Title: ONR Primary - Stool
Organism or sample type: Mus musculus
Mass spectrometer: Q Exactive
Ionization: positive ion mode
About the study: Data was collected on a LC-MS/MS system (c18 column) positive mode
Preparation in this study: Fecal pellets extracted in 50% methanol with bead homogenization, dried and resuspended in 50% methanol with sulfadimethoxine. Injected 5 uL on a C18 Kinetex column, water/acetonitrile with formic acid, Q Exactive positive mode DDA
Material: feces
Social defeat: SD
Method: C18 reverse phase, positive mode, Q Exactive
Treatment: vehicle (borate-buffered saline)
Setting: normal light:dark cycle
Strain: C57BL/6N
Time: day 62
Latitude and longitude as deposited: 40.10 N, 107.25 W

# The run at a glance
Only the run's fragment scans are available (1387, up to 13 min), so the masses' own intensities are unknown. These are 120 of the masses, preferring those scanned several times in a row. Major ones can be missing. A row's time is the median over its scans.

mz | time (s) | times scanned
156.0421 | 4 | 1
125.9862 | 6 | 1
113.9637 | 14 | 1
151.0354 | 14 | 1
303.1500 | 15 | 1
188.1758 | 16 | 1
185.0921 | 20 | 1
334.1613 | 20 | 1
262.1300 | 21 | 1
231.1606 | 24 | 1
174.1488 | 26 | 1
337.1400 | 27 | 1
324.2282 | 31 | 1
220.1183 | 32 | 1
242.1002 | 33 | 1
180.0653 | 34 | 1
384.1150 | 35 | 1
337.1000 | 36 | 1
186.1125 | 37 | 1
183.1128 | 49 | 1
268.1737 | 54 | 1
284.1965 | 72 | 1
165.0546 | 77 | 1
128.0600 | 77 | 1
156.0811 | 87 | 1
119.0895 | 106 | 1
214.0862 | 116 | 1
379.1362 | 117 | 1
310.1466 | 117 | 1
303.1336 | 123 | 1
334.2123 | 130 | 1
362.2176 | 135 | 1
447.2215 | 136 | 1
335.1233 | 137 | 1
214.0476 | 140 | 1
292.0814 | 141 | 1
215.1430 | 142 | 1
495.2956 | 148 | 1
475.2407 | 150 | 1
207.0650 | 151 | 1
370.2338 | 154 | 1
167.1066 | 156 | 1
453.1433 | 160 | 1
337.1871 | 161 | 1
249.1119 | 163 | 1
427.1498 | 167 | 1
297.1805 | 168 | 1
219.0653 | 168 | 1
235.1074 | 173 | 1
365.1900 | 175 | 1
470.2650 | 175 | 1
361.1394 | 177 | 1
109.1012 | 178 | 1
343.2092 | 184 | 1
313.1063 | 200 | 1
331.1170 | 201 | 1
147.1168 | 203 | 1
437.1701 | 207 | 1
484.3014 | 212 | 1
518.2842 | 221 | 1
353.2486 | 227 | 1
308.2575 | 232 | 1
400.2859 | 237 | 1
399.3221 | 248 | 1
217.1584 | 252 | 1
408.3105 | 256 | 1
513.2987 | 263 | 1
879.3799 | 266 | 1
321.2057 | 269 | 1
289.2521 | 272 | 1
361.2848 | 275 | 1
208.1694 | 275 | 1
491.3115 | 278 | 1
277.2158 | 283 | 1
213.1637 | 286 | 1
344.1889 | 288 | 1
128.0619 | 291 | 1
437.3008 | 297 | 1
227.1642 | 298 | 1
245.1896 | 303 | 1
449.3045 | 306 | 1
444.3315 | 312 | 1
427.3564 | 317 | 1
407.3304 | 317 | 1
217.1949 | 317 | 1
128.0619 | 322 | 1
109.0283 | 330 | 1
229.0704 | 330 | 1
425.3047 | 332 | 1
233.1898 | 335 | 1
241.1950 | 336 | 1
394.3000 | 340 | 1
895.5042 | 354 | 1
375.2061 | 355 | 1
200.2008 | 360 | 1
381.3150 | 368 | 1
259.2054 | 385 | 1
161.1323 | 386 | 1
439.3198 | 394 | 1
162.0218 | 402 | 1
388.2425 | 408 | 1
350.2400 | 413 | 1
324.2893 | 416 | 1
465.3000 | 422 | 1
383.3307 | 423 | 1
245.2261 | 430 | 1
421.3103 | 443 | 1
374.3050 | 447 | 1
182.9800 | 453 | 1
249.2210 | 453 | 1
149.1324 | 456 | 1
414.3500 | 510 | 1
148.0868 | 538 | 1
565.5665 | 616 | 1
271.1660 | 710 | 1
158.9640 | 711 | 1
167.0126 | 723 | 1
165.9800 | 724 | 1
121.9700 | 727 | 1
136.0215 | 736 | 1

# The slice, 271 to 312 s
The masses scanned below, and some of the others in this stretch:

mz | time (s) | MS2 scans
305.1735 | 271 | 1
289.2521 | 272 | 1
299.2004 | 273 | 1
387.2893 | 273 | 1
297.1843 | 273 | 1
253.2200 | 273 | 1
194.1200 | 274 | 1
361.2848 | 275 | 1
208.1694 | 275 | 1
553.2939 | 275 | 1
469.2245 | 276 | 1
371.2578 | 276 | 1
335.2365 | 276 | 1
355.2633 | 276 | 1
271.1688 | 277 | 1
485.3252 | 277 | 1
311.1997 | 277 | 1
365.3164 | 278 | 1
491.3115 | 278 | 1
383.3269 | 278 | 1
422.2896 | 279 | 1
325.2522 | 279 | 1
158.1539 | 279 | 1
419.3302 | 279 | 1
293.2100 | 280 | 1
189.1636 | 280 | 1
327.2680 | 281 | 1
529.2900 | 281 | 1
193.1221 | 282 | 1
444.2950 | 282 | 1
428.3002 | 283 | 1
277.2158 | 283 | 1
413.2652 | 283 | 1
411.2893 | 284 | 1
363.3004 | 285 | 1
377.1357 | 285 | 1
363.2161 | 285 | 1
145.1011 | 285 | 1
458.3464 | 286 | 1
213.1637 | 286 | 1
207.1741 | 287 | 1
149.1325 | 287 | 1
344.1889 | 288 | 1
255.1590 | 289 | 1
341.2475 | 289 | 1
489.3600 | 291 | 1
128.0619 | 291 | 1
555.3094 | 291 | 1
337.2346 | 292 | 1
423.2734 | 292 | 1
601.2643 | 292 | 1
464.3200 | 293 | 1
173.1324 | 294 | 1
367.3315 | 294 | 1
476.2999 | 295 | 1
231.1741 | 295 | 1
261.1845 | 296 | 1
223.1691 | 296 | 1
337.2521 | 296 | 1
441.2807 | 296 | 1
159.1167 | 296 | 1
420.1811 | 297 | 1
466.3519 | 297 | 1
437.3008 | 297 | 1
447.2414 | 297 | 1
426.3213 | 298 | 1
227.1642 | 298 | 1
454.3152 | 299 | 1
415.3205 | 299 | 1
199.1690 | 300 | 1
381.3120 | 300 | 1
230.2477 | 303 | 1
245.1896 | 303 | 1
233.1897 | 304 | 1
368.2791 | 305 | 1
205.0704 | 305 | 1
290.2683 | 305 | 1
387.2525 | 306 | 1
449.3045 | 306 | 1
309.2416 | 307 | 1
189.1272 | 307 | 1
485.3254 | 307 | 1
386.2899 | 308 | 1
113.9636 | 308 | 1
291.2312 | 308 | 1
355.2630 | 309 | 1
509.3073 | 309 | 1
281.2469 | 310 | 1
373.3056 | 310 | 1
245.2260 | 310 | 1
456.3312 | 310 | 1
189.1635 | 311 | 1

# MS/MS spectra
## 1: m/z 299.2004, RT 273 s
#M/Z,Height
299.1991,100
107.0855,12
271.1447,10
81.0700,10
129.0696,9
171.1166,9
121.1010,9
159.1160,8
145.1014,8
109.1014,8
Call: Composition C20H27O2+; not identified further.
Peaks: 299.1991 C20H27O2+ (precursor) | 171.1166 C13H15+ | 159.1160 C12H15+ | 145.1014 C11H13+ | 129.0696 C10H9+ | 121.1010 C9H13+ | 109.1014 C8H13+ | 107.0855 C8H11+ | 81.0700 C6H9+

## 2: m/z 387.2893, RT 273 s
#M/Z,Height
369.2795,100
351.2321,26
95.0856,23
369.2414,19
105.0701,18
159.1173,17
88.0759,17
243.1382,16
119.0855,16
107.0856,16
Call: Composition C25H39O3+; not identified further. Class: Steroids and steroid derivatives.
Peaks: 369.2795 C25H37O2+ | 243.1382 C16H19O2+ | 159.1173 C12H15+ | 119.0855 C9H11+ | 107.0856 C8H11+ | 105.0701 C8H9+ | 95.0856 C7H11+
Candidates, with the chance of each: CC(CC(C)C1CCC2C3C(O)CC4CC(O)CCC4(C)C3CC(O)C12C)C(=O)O as [M+H-2H2O]+ (0.09) | CC1=C2C(CC(O)C3(C)C2CCC3C(C)CCC(=O)O)C2(C)CCC(O)CC2C1 as [M+H-H2O]+ (0.06) | CC(CCC(=O)O)C1CCC2C3C(O)CC4CC(O)CCC4(C)C3(C)CC(O)C12C as [M+H-2H2O]+ (0.05) | Cholic Acid, Methyl Ester, COC(=O)CCC(C)C1CCC2C3C(O)CC4CC(O)CCC4(C)C3CC(O)C12C as [M+H-2H2O]+ (0.05) | 7-Methyl-cholic acid, CC(CCC(=O)O)C1CCC2C3C(CC(O)C12C)C1(C)CCC(O)CC1CC3(C)O as [M+H-2H2O]+ (0.04) | not listed (0.71)

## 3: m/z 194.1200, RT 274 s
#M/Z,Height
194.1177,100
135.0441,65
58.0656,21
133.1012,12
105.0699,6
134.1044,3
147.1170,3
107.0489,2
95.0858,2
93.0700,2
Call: C11H16NO2+; most likely C11H15NO2 as [M+H]+. No structure assigned.
Peaks: 194.1177 C11H16NO2+ (precursor) | 135.0441 C8H7O2+ | 133.1012 C10H13+ | 105.0699 C8H9+ | 58.0656 C3H8N+
Candidates for C11H15NO2 [M+H]+, with the chance of each: Butyl 4-aminobenzoate, CCCCOC(=O)c1ccc(N)cc1 (0.17) | pentyl pyridine-4-carboxylate, CCCCCOC(=O)c1ccncc1 (0.04) | not listed (0.79)

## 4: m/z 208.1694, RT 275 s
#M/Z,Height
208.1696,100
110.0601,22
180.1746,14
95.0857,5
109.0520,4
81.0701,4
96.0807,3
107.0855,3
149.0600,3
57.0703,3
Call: Composition C13H22NO+; not identified further.
Peaks: 208.1696 C13H22NO+ (precursor) | 180.1746 C12H22N+ | 110.0601 C6H8NO+ | 109.0520 C6H7NO+• | 107.0855 C8H11+ | 96.0807 C6H10N+ | 95.0857 C7H11+ | 81.0701 C6H9+ | 57.0703 C4H9+

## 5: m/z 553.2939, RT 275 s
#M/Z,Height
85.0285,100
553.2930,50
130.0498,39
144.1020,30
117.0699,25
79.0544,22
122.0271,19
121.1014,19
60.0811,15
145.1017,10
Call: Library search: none. Candidate ion formulas, none certain: C28H45N2O7S+, score 0.64. Under C28H45N2O7S+: peaks explained: 145.1017 C11H13+, 144.1020 C7H14NO2+, 130.0498 C5H8NO3+, 122.0271 C3H8NO2S+, 121.1014 C9H13+, 117.0699 C9H9+, 85.0285 C4H5O2+, 79.0544 C6H7+, 60.0811 C3H10N+.

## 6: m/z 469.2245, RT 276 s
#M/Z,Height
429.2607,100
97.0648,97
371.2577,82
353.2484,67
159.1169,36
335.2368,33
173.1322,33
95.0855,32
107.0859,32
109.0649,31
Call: C24H37O7S+; most likely C24H36O7S as [M+H]+. No structure assigned. Class: Steroids and steroid derivatives.
Peaks: 371.2577 C24H35O3+ | 173.1322 C13H17+ | 159.1169 C12H15+ | 109.0649 C7H9O+ | 107.0859 C8H11+ | 97.0648 C6H9O+ | 95.0855 C7H11+

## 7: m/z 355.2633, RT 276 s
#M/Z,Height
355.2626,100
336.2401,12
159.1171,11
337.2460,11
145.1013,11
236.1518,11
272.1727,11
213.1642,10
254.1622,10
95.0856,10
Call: Composition C24H35O2+; not identified further.
Peaks: 355.2626 C24H35O2+ (precursor) | 213.1642 C16H21+ | 159.1171 C12H15+ | 145.1013 C11H13+ | 95.0856 C7H11+

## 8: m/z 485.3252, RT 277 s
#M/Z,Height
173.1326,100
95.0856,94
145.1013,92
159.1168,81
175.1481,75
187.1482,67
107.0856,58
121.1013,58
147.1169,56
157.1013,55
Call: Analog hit: Asiatic Acid | CC1CCC2(C(=O)O)CCC3(C)C(=CCC4C5(C)CC(O)C(O)C(C)(CO)C5CCC43C)C2C1C | [M+H-H2O]+ | delta +13.9793 | +O -H2. Ion formula C30H45O5+. Likely change: CH2 oxidized to a carbonyl. The formula is firmer than the structure.
Peaks: 187.1482 C14H19+ | 175.1481 C13H19+ | 173.1326 C13H17+ | 159.1168 C12H15+ | 157.1013 C12H13+ | 147.1169 C11H15+ | 145.1013 C11H13+ | 121.1013 C9H13+ | 107.0856 C8H11+ | 95.0856 C7H11+

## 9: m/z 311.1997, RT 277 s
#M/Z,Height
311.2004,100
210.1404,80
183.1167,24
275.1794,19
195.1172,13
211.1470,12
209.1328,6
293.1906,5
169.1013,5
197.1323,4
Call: Tentative composition C21H27O2+.
Peaks: 311.2004 C21H27O2+ (precursor) | 293.1906 C21H25O+ | 275.1794 C21H23+ | 210.1404 C16H18+• | 209.1328 C16H17+ | 197.1323 C15H17+ | 195.1172 C15H15+ | 183.1167 C14H15+ | 169.1013 C13H13+

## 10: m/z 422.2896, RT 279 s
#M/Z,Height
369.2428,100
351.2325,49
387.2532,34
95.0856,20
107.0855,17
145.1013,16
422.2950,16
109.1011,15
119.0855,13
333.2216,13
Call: Composition C24H40NO5+; not identified further. Class: Steroids and steroid derivatives. A better scan would help confirm this.
Peaks: 422.2950 C24H40NO5+ (precursor) | 387.2532 C24H35O4+ | 369.2428 C24H33O3+ | 351.2325 C24H31O2+ | 333.2216 C24H29O+ | 145.1013 C11H13+ | 119.0855 C9H11+ | 109.1011 C8H13+ | 107.0855 C8H11+ | 95.0856 C7H11+

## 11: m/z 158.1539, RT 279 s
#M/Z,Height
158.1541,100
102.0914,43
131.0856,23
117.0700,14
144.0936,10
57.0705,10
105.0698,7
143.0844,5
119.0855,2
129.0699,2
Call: Composition C9H20NO+; not identified further. A better scan would help confirm this.

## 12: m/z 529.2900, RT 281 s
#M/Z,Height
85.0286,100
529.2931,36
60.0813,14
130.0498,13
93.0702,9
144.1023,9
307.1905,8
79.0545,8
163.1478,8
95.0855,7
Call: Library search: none. Candidate ion formulas, none certain: C29H41N2O7+, score 0.62. Under C29H41N2O7+: peaks explained: 307.1905 C18H27O4+, 163.1478 C12H19+, 144.1023 C7H14NO2+, 130.0498 C5H8NO3+, 95.0855 C7H11+, 93.0702 C7H9+, 85.0286 C4H5O2+, 79.0545 C6H7+, 60.0813 C3H10N+.

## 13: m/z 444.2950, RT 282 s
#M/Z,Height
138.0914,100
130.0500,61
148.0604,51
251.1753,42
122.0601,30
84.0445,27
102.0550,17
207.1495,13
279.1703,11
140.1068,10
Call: Tentatively 2-(17-carboxyheptadecanoylamino)pentanedioic acid, O=C(O)CCCCCCCCCCCCCCCCC(=O)NC(CCC(=O)O)C(=O)O or a related isomer (C23H41NO7, [M+H]+). Class: Carboxylic acids and derivatives.
Peaks: 148.0604 C5H10NO4+ | 140.1068 C8H14NO+ | 138.0914 C8H12NO+ | 130.0500 C5H8NO3+ | 122.0601 C7H8NO+ | 102.0550 C4H8NO2+ | 84.0445 C4H6NO+
Candidates for C23H41NO7 [M+H]+, with the chance of each: 2-(17-carboxyheptadecanoylamino)pentanedioic acid, O=C(O)CCCCCCCCCCCCCCCCC(=O)NC(CCC(=O)O)C(=O)O (0.14) | O=C(O)CCC(NC(=O)CCCCCCCC1OC1CCCCCCCCO)C(=O)O (in silico) (0.05) | not listed (0.81)

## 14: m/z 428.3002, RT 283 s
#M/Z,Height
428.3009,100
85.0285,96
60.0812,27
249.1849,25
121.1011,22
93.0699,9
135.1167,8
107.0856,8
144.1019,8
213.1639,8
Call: [M+H]+ of CAR 16:2;O2, C23H41NO6 (rule-based lipid annotation). Only the carbons, unsaturation and extra oxygens of the chain are known.
Peaks: 428.3009 C23H42NO6+ (precursor) | 249.1849 C16H25O2+ | 213.1639 C16H21+ | 144.1019 C7H14NO2+ | 135.1167 C10H15+ | 121.1011 C9H13+ | 107.0856 C8H11+ | 93.0699 C7H9+ | 85.0285 C4H5O2+ | 60.0812 C3H10N+

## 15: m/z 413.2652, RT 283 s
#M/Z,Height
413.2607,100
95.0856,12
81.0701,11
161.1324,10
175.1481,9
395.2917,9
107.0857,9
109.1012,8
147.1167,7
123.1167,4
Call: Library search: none. Candidate ion formulas, none certain: C19H42O7P+, score 0.12; C21H37N2O6+, score 0.08. Fragments with one fitting formula: 161.1324 C12H17+, 147.1167 C11H15+, 123.1167 C9H15+, 109.1012 C8H13+, 107.0857 C8H11+, 95.0856 C7H11+, 81.0701 C6H9+.

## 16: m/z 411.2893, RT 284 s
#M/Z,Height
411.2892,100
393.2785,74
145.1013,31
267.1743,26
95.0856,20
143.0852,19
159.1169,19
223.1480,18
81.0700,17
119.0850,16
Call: Composition C27H39O3+; not identified further.
Peaks: 411.2892 C27H39O3+ (precursor) | 393.2785 C27H37O2+ | 267.1743 C19H23O+ | 223.1480 C17H19+ | 159.1169 C12H15+ | 145.1013 C11H13+ | 143.0852 C11H11+ | 119.0850 C9H11+ | 95.0856 C7H11+ | 81.0700 C6H9+

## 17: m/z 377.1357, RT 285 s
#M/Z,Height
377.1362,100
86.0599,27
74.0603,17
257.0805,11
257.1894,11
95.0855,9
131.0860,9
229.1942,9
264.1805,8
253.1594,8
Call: Composition C21H22NaO5+; not identified further. A better scan would help confirm this.

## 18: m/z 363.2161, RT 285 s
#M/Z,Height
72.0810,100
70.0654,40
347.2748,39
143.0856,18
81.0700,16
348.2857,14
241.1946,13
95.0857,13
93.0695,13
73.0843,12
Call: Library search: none. Formula: undetermined. Fragments with one fitting formula: 143.0856 C11H11+, 95.0857 C7H11+, 93.0695 C7H9+, 81.0700 C6H9+, 72.0810 C4H10N+, 70.0654 C4H8N+. Possible markers: 70.0654 (proline immonium).

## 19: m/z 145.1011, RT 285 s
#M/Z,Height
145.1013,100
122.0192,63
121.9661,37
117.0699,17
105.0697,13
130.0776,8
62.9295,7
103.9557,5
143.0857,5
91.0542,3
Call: Composition C11H13+; not identified further. A better scan would help confirm this.

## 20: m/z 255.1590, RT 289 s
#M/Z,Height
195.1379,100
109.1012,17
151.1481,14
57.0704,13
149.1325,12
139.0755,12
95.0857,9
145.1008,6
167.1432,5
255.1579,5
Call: C14H23O4+; most likely C14H22O4 as [M+H]+. No structure assigned.
Peaks: 255.1579 C14H23O4+ (precursor) | 195.1379 C12H19O2+ | 167.1432 C11H19O+ | 151.1481 C11H19+ | 149.1325 C11H17+ | 145.1008 C11H13+ | 139.0755 C8H11O2+ | 109.1012 C8H13+ | 95.0857 C7H11+ | 57.0704 C4H9+

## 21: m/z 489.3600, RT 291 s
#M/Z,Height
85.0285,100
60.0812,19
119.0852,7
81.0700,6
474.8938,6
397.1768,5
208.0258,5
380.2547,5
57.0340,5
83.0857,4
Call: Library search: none. Candidate ion formulas, none certain: C29H50N2O2P+, score 0.11. Fragments with one fitting formula: 119.0852 C9H11+, 85.0285 C4H5O2+, 81.0700 C6H9+, 60.0812 C3H10N+. Possible markers: 85.0285 (the acylcarnitine marker).

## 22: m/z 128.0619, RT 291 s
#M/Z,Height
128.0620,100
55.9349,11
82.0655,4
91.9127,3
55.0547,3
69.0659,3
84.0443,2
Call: Likely inorganic or metal-containing ion. A better scan would help confirm this.

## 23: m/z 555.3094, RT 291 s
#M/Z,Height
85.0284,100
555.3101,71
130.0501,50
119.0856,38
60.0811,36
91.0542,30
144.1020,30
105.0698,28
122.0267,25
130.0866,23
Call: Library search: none. Candidate ion formulas, none certain: C28H47N2O7S+, score 0.61. Under C28H47N2O7S+: peaks explained: 144.1020 C7H14NO2+, 130.0866 C6H12NO2+, 130.0501 C5H8NO3+, 122.0267 C3H8NO2S+, 119.0856 C9H11+, 105.0698 C8H9+, 91.0542 C7H7+, 85.0284 C4H5O2+, 60.0811 C3H10N+.

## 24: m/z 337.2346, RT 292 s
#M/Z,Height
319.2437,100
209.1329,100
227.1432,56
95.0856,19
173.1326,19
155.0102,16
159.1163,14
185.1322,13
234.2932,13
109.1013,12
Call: Tentative composition C18H34NaO4+. A better scan would help confirm this. Much of the strong signal is not assigned to this ion.

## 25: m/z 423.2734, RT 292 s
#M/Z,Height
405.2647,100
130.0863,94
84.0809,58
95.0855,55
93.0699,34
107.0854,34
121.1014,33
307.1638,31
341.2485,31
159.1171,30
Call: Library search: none. Formula: undetermined. Fragments with one fitting formula: 159.1171 C12H15+, 130.0863 C6H12NO2+, 121.1014 C9H13+, 107.0854 C8H11+, 95.0855 C7H11+, 93.0699 C7H9+, 84.0809 C5H10N+. Possible markers: 84.0809 (lysine or pipecolate immonium).

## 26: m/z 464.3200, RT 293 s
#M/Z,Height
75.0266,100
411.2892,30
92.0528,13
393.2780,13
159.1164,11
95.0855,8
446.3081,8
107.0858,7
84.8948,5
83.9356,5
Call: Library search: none. Candidate ion formulas, none certain: C27H46NO3S+, score 0.26. Fragments with one fitting formula: 159.1164 C12H15+, 107.0858 C8H11+, 95.0855 C7H11+.

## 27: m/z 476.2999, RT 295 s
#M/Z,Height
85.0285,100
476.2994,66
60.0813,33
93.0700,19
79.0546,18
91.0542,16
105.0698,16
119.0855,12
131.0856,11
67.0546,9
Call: Tentatively the lipid CAR 20:6;O2 (C27H41NO6, [M+H]+).
Peaks: 476.2994 C27H42NO6+ (precursor) | 131.0856 C10H11+ | 119.0855 C9H11+ | 105.0698 C8H9+ | 93.0700 C7H9+ | 91.0542 C7H7+ | 85.0285 C4H5O2+ | 79.0546 C6H7+ | 67.0546 C5H7+ | 60.0813 C3H10N+

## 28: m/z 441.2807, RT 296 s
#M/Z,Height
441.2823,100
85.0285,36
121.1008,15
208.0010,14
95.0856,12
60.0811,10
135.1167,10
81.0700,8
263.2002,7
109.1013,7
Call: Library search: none. Formula: undetermined. Fragments with one fitting formula: 135.1167 C10H15+, 121.1008 C9H13+, 109.1013 C8H13+, 95.0856 C7H11+, 85.0285 C4H5O2+, 81.0700 C6H9+, 60.0811 C3H10N+. Possible markers: 85.0285 (the acylcarnitine marker).

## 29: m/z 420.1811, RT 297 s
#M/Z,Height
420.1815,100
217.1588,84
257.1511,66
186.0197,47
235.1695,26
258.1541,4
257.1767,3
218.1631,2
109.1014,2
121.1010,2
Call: C20H31NNaO5S+; most likely C20H31NO5S as [M+Na]+. No structure assigned.
Peaks: 420.1815 C20H31NNaO5S+ (precursor) | 257.1511 C15H22NaO2+ | 235.1695 C15H23O2+ | 217.1588 C15H21O+ | 186.0197 C5H9NNaO3S+

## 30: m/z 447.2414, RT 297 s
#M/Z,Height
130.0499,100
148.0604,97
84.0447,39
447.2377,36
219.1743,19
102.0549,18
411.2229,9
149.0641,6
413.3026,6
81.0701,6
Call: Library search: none. Formula: undetermined. Fragments with one fitting formula: 148.0604 C5H10NO4+, 130.0499 C5H8NO3+, 102.0549 C4H8NO2+, 84.0447 C4H6NO+, 81.0701 C6H9+. Possible markers: 84.0447 (glutamate or glutamine fragment).

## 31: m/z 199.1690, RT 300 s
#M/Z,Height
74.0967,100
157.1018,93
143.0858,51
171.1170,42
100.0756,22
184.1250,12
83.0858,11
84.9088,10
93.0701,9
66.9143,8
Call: C12H23O2+; most likely C12H22O2 as [M+H]+. No structure assigned.

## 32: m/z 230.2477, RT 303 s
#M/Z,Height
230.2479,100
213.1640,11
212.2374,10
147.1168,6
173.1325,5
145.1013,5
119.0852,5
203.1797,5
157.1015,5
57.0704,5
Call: Tentative composition C14H32NO+.

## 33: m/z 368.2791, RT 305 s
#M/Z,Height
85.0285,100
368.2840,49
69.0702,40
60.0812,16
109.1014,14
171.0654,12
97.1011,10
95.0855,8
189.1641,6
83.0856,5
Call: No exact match. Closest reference: CAR 18:2 ([M+H]+ 424.3421), shifted by -56.0626 (-C4H8). Formula C21H37NO4, [M+H]+. Suggests C4H8 fewer (shorter chain). The scaffold is a hypothesis.
Peaks: 368.2840 C21H38NO4+ (precursor) | 189.1641 C14H21+ | 109.1014 C8H13+ | 97.1011 C7H13+ | 95.0855 C7H11+ | 85.0285 C4H5O2+ | 83.0856 C6H11+ | 69.0702 C5H9+ | 60.0812 C3H10N+

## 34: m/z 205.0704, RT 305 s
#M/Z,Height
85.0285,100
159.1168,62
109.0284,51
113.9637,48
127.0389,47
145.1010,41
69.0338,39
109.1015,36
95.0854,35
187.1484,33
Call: Tentative composition C8H13O6+.

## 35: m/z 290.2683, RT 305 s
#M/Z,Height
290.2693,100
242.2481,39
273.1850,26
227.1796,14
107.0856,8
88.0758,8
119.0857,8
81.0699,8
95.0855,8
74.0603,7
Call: Composition C16H36NO3+; not identified further. A better scan would help confirm this.
Peaks: 290.2693 C16H36NO3+ (precursor) | 242.2481 C15H32NO+ | 119.0857 C9H11+ | 107.0856 C8H11+ | 95.0855 C7H11+ | 88.0758 C4H10NO+ | 81.0699 C6H9+ | 74.0603 C3H8NO+

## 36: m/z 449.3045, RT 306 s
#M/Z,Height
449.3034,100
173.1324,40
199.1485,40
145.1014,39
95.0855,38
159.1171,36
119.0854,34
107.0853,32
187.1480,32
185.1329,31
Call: Composition C30H41O3+; not identified further.
Peaks: 449.3034 C30H41O3+ (precursor) | 199.1485 C15H19+ | 187.1480 C14H19+ | 185.1329 C14H17+ | 173.1324 C13H17+ | 159.1171 C12H15+ | 145.1014 C11H13+ | 119.0854 C9H11+ | 107.0853 C8H11+ | 95.0855 C7H11+

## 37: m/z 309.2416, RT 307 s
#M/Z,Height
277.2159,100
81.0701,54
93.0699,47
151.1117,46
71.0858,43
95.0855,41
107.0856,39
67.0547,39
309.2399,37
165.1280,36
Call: Likely the lipid FA 18:3;O methyl ester (C19H32O3, [M+H]+).
Peaks: 309.2399 C19H33O3+ (precursor) | 277.2159 C18H29O2+ | 165.1280 C11H17O+ | 151.1117 C10H15O+ | 107.0856 C8H11+ | 95.0855 C7H11+ | 93.0699 C7H9+ | 81.0701 C6H9+ | 71.0858 C5H11+ | 67.0547 C5H7+

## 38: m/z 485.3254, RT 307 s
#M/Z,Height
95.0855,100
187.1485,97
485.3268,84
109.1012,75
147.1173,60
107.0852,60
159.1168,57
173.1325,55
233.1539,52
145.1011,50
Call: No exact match. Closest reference: Asiatic Acid, CC1CCC2(C(=O)O)CCC3(C)C(=CCC4C5(C)CC(O)C(O)C(C)(CO)C5CCC43C)C2C1C ([M+H-H2O]+ 471.3469), shifted by +13.9793 (+O -H2). Ion formula C30H45O5+. Reads as CH2 oxidized to a carbonyl. The scaffold is a hypothesis.
Peaks: 485.3268 C30H45O5+ (precursor) | 233.1539 C15H21O2+ | 187.1485 C14H19+ | 173.1325 C13H17+ | 159.1168 C12H15+ | 147.1173 C11H15+ | 145.1011 C11H13+ | 109.1012 C8H13+ | 107.0852 C8H11+ | 95.0855 C7H11+

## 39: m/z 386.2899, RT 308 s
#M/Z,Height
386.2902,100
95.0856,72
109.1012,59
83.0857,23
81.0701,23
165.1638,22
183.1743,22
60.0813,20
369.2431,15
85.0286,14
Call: C21H40NO5+; most likely C21H39NO5 as [M+H]+. No structure assigned.
Peaks: 386.2902 C21H40NO5+ (precursor) | 183.1743 C12H23O+ | 165.1638 C12H21+ | 109.1012 C8H13+ | 95.0856 C7H11+ | 85.0286 C4H5O2+ | 83.0857 C6H11+ | 81.0701 C6H9+ | 60.0813 C3H10N+

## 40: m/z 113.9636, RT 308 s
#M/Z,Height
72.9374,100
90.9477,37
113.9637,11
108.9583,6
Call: Likely iron adduct ion: FeC2H4NO+.

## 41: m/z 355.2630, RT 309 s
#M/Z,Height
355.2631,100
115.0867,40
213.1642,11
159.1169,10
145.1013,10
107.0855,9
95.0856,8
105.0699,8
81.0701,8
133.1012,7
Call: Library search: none. Formula: undetermined. Fragments with one fitting formula: 159.1169 C12H15+, 145.1013 C11H13+, 133.1012 C10H13+, 115.0867 C5H11N2O+, 107.0855 C8H11+, 105.0699 C8H9+, 95.0856 C7H11+, 81.0701 C6H9+.

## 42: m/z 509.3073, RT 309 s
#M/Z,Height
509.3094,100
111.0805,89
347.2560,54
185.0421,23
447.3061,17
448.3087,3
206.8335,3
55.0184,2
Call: C26H46NaO8+; most likely C26H46O8 as [M+Na]+. No structure assigned.
Peaks: 509.3094 C26H46NaO8+ (precursor) | 347.2560 C20H36NaO3+ | 185.0421 C6H10NaO5+ | 111.0805 C7H11O+

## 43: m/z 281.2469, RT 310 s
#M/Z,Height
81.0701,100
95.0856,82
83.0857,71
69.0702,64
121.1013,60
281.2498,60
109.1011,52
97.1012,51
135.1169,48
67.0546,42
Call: C18H32O2, seen as [M+H]+: FA 18:2. Compound class: fatty acid.
Peaks: 281.2498 C18H33O2+ (precursor) | 135.1169 C10H15+ | 121.1013 C9H13+ | 109.1011 C8H13+ | 97.1012 C7H13+ | 95.0856 C7H11+ | 83.0857 C6H11+ | 81.0701 C6H9+ | 69.0702 C5H9+ | 67.0546 C5H7+

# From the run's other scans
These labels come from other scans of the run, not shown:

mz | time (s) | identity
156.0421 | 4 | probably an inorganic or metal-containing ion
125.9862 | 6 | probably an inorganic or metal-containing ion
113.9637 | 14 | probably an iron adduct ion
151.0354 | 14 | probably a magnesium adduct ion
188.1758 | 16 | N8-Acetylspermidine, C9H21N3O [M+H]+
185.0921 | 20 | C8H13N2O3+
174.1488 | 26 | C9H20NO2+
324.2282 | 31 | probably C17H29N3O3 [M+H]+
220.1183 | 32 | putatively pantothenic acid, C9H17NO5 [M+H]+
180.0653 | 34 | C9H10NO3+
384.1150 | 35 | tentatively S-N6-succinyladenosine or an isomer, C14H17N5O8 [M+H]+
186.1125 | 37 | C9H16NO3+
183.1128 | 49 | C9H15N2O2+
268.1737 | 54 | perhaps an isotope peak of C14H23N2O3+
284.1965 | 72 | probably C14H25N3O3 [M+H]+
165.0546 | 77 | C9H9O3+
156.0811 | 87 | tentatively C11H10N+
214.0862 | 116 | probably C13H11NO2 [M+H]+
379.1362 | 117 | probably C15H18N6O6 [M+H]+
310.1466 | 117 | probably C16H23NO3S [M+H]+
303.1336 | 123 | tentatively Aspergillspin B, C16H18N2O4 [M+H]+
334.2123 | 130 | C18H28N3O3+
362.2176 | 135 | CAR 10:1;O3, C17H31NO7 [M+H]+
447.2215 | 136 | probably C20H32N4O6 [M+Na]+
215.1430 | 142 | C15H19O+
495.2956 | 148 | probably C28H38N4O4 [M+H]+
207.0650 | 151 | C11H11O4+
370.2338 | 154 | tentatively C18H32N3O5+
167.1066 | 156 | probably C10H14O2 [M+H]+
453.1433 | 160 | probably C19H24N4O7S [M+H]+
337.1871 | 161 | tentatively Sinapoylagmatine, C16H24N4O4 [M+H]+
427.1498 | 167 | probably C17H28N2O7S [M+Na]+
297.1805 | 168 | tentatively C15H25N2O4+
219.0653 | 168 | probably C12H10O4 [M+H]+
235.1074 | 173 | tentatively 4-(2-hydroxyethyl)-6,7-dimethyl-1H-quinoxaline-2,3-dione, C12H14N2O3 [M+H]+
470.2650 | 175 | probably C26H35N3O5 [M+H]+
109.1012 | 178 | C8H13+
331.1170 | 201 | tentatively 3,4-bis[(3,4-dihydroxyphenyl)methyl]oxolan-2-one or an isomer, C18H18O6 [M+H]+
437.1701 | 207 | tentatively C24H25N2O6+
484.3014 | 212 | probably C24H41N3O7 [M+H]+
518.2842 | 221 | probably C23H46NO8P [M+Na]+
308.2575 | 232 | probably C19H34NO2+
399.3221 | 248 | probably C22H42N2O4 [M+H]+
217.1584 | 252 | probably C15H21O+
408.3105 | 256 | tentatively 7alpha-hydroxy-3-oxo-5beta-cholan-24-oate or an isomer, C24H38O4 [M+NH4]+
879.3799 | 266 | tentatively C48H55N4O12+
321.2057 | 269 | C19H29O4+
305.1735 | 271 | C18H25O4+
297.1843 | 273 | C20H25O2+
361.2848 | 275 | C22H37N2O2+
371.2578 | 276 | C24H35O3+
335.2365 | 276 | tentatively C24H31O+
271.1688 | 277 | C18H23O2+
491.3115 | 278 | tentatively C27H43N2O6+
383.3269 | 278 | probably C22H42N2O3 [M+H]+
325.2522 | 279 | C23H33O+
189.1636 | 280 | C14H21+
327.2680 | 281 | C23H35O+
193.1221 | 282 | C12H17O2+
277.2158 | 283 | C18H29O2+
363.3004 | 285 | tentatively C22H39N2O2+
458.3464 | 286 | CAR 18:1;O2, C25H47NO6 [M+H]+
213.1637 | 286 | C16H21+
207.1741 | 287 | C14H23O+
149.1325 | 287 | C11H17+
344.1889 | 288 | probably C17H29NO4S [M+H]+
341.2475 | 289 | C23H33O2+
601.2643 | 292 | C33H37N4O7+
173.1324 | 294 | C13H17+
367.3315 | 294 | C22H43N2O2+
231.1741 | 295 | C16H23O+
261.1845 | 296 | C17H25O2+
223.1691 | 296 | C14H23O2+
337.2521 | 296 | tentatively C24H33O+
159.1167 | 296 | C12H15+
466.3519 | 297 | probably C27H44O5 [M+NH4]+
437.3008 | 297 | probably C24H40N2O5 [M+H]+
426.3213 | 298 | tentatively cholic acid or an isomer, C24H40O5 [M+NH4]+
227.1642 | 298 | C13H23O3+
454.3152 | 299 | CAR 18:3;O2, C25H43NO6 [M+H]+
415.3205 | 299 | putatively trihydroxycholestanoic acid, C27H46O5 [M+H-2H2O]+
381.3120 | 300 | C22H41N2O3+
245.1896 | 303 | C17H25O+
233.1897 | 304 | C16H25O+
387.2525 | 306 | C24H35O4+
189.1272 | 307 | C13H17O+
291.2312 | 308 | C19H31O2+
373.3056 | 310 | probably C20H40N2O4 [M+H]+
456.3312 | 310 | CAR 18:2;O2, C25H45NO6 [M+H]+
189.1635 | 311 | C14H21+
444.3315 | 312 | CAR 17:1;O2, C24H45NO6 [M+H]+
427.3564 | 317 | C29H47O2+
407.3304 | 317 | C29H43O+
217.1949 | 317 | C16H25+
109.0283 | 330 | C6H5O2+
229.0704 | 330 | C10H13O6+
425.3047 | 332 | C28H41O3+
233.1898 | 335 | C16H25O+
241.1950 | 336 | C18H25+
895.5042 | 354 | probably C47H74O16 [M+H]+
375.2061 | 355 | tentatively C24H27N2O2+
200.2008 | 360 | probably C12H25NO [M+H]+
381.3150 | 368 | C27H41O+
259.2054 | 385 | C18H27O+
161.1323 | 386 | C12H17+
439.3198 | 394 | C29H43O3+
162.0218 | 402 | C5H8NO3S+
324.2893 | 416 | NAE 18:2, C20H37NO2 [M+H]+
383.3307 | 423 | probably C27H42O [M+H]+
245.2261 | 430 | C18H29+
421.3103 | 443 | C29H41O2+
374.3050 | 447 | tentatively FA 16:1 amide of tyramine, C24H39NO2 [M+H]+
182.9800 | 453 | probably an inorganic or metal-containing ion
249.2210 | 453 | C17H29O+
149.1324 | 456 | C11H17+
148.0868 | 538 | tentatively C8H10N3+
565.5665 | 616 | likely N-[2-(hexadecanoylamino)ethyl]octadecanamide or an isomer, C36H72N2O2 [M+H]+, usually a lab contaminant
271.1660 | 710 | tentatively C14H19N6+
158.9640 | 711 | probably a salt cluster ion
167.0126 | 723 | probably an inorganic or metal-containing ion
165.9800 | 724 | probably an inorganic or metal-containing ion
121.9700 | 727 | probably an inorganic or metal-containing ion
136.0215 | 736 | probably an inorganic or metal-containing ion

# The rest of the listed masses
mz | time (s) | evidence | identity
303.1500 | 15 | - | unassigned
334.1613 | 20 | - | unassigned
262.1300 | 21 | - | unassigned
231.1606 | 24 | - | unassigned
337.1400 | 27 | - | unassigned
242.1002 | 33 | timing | probably [M+Na]+ of the molecule that gives 220.1183 (putatively pantothenic acid)
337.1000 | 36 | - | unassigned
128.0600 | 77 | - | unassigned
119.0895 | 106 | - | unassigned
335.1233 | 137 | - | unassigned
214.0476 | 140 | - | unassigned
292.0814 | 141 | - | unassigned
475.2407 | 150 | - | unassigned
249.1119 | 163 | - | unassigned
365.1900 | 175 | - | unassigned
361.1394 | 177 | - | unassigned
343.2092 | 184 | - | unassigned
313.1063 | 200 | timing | probably [M+H-H2O]+ of the molecule that gives 331.1170 (C18H18O6)
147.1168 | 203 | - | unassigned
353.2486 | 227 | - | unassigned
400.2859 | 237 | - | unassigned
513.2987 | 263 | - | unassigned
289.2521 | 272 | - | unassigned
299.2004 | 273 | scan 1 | C20H27O2+
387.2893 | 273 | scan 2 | C25H39O3+
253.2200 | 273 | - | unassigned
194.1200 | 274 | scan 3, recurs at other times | probably C11H15NO2 [M+H]+ (perhaps background, or a peak's tail)
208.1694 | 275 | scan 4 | C13H22NO+
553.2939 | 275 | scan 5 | unassigned
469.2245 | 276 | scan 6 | probably C24H36O7S [M+H]+
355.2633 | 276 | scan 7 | C24H35O2+
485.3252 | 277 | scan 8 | C30H45O5+
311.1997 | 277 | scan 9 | tentatively C21H27O2+
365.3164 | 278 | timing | probably [M+H-H2O]+ of the molecule that gives 383.3269 (C22H42N2O3)
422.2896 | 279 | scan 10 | probably C24H40NO5+
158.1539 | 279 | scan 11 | probably C9H20NO+
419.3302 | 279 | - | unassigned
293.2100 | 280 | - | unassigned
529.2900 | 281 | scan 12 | unassigned
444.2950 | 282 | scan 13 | tentatively 2-(17-carboxyheptadecanoylamino)pentanedioic acid or an isomer, C23H41NO7 [M+H]+
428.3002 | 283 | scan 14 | CAR 16:2;O2, C23H41NO6 [M+H]+
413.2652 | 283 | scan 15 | unassigned
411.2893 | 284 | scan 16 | C27H39O3+
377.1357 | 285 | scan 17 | probably C21H22NaO5+
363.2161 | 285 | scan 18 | unassigned
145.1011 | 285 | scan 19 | probably C11H13+
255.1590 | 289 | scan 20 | probably C14H22O4 [M+H]+
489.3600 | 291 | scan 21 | unassigned
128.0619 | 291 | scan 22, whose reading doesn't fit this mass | unassigned
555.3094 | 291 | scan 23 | unassigned
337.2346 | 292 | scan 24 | tentatively C18H34NaO4+ (the spectrum may be mixed)
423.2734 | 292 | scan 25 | unassigned
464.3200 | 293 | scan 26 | unassigned
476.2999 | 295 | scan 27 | tentatively CAR 20:6;O2, C27H41NO6 [M+H]+
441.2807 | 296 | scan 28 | unassigned
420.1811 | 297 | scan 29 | probably C20H31NO5S [M+Na]+
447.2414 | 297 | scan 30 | unassigned
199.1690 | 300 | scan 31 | probably C12H22O2 [M+H]+
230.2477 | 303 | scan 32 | tentatively C14H32NO+
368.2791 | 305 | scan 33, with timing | probably [M+H-H2O]+ of the molecule that gives 386.2899 (C21H39NO5)
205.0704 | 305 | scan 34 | tentatively C8H13O6+
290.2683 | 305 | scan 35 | probably C16H36NO3+
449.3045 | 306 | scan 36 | C30H41O3+
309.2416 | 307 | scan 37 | likely FA 18:3;O methyl ester, C19H32O3 [M+H]+
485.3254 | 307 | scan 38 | C30H45O5+
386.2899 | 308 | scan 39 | probably C21H39NO5 [M+H]+
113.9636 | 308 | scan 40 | probably an iron adduct ion
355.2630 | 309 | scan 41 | unassigned
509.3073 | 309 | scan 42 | probably C26H46O8 [M+Na]+
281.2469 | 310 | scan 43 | putatively FA 18:2, C18H32O2 [M+H]+
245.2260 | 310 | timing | probably [M+H-2H2O]+ of the molecule that gives 281.2469 (putatively FA 18:2)
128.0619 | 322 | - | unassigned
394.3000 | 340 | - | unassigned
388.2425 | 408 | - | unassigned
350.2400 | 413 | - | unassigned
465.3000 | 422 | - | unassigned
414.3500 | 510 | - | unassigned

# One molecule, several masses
- At 32 s, 2 masses probably come from one molecule, putatively pantothenic acid (C9H17NO5): 220.1183 [M+H]+ and 242.1002 [M+Na]+.
- At 201 s, 2 masses probably come from one molecule, tentatively 3,4-bis[(3,4-dihydroxyphenyl)methyl]oxolan-2-one or an isomer (C18H18O6): 331.1170 [M+H]+ and 313.1063 [M+H-H2O]+.
- At 278 s, 2 masses probably come from one molecule, C22H42N2O3: 383.3269 [M+H]+ and 365.3164 [M+H-H2O]+.
- At 308 s, 2 masses probably come from one molecule, C21H39NO5: 386.2899 [M+H]+ and 368.2791 [M+H-H2O]+.
- At 310 s, 2 masses probably come from one molecule, putatively FA 18:2 (C18H32O2): 281.2469 [M+H]+ and 245.2260 [M+H-2H2O]+.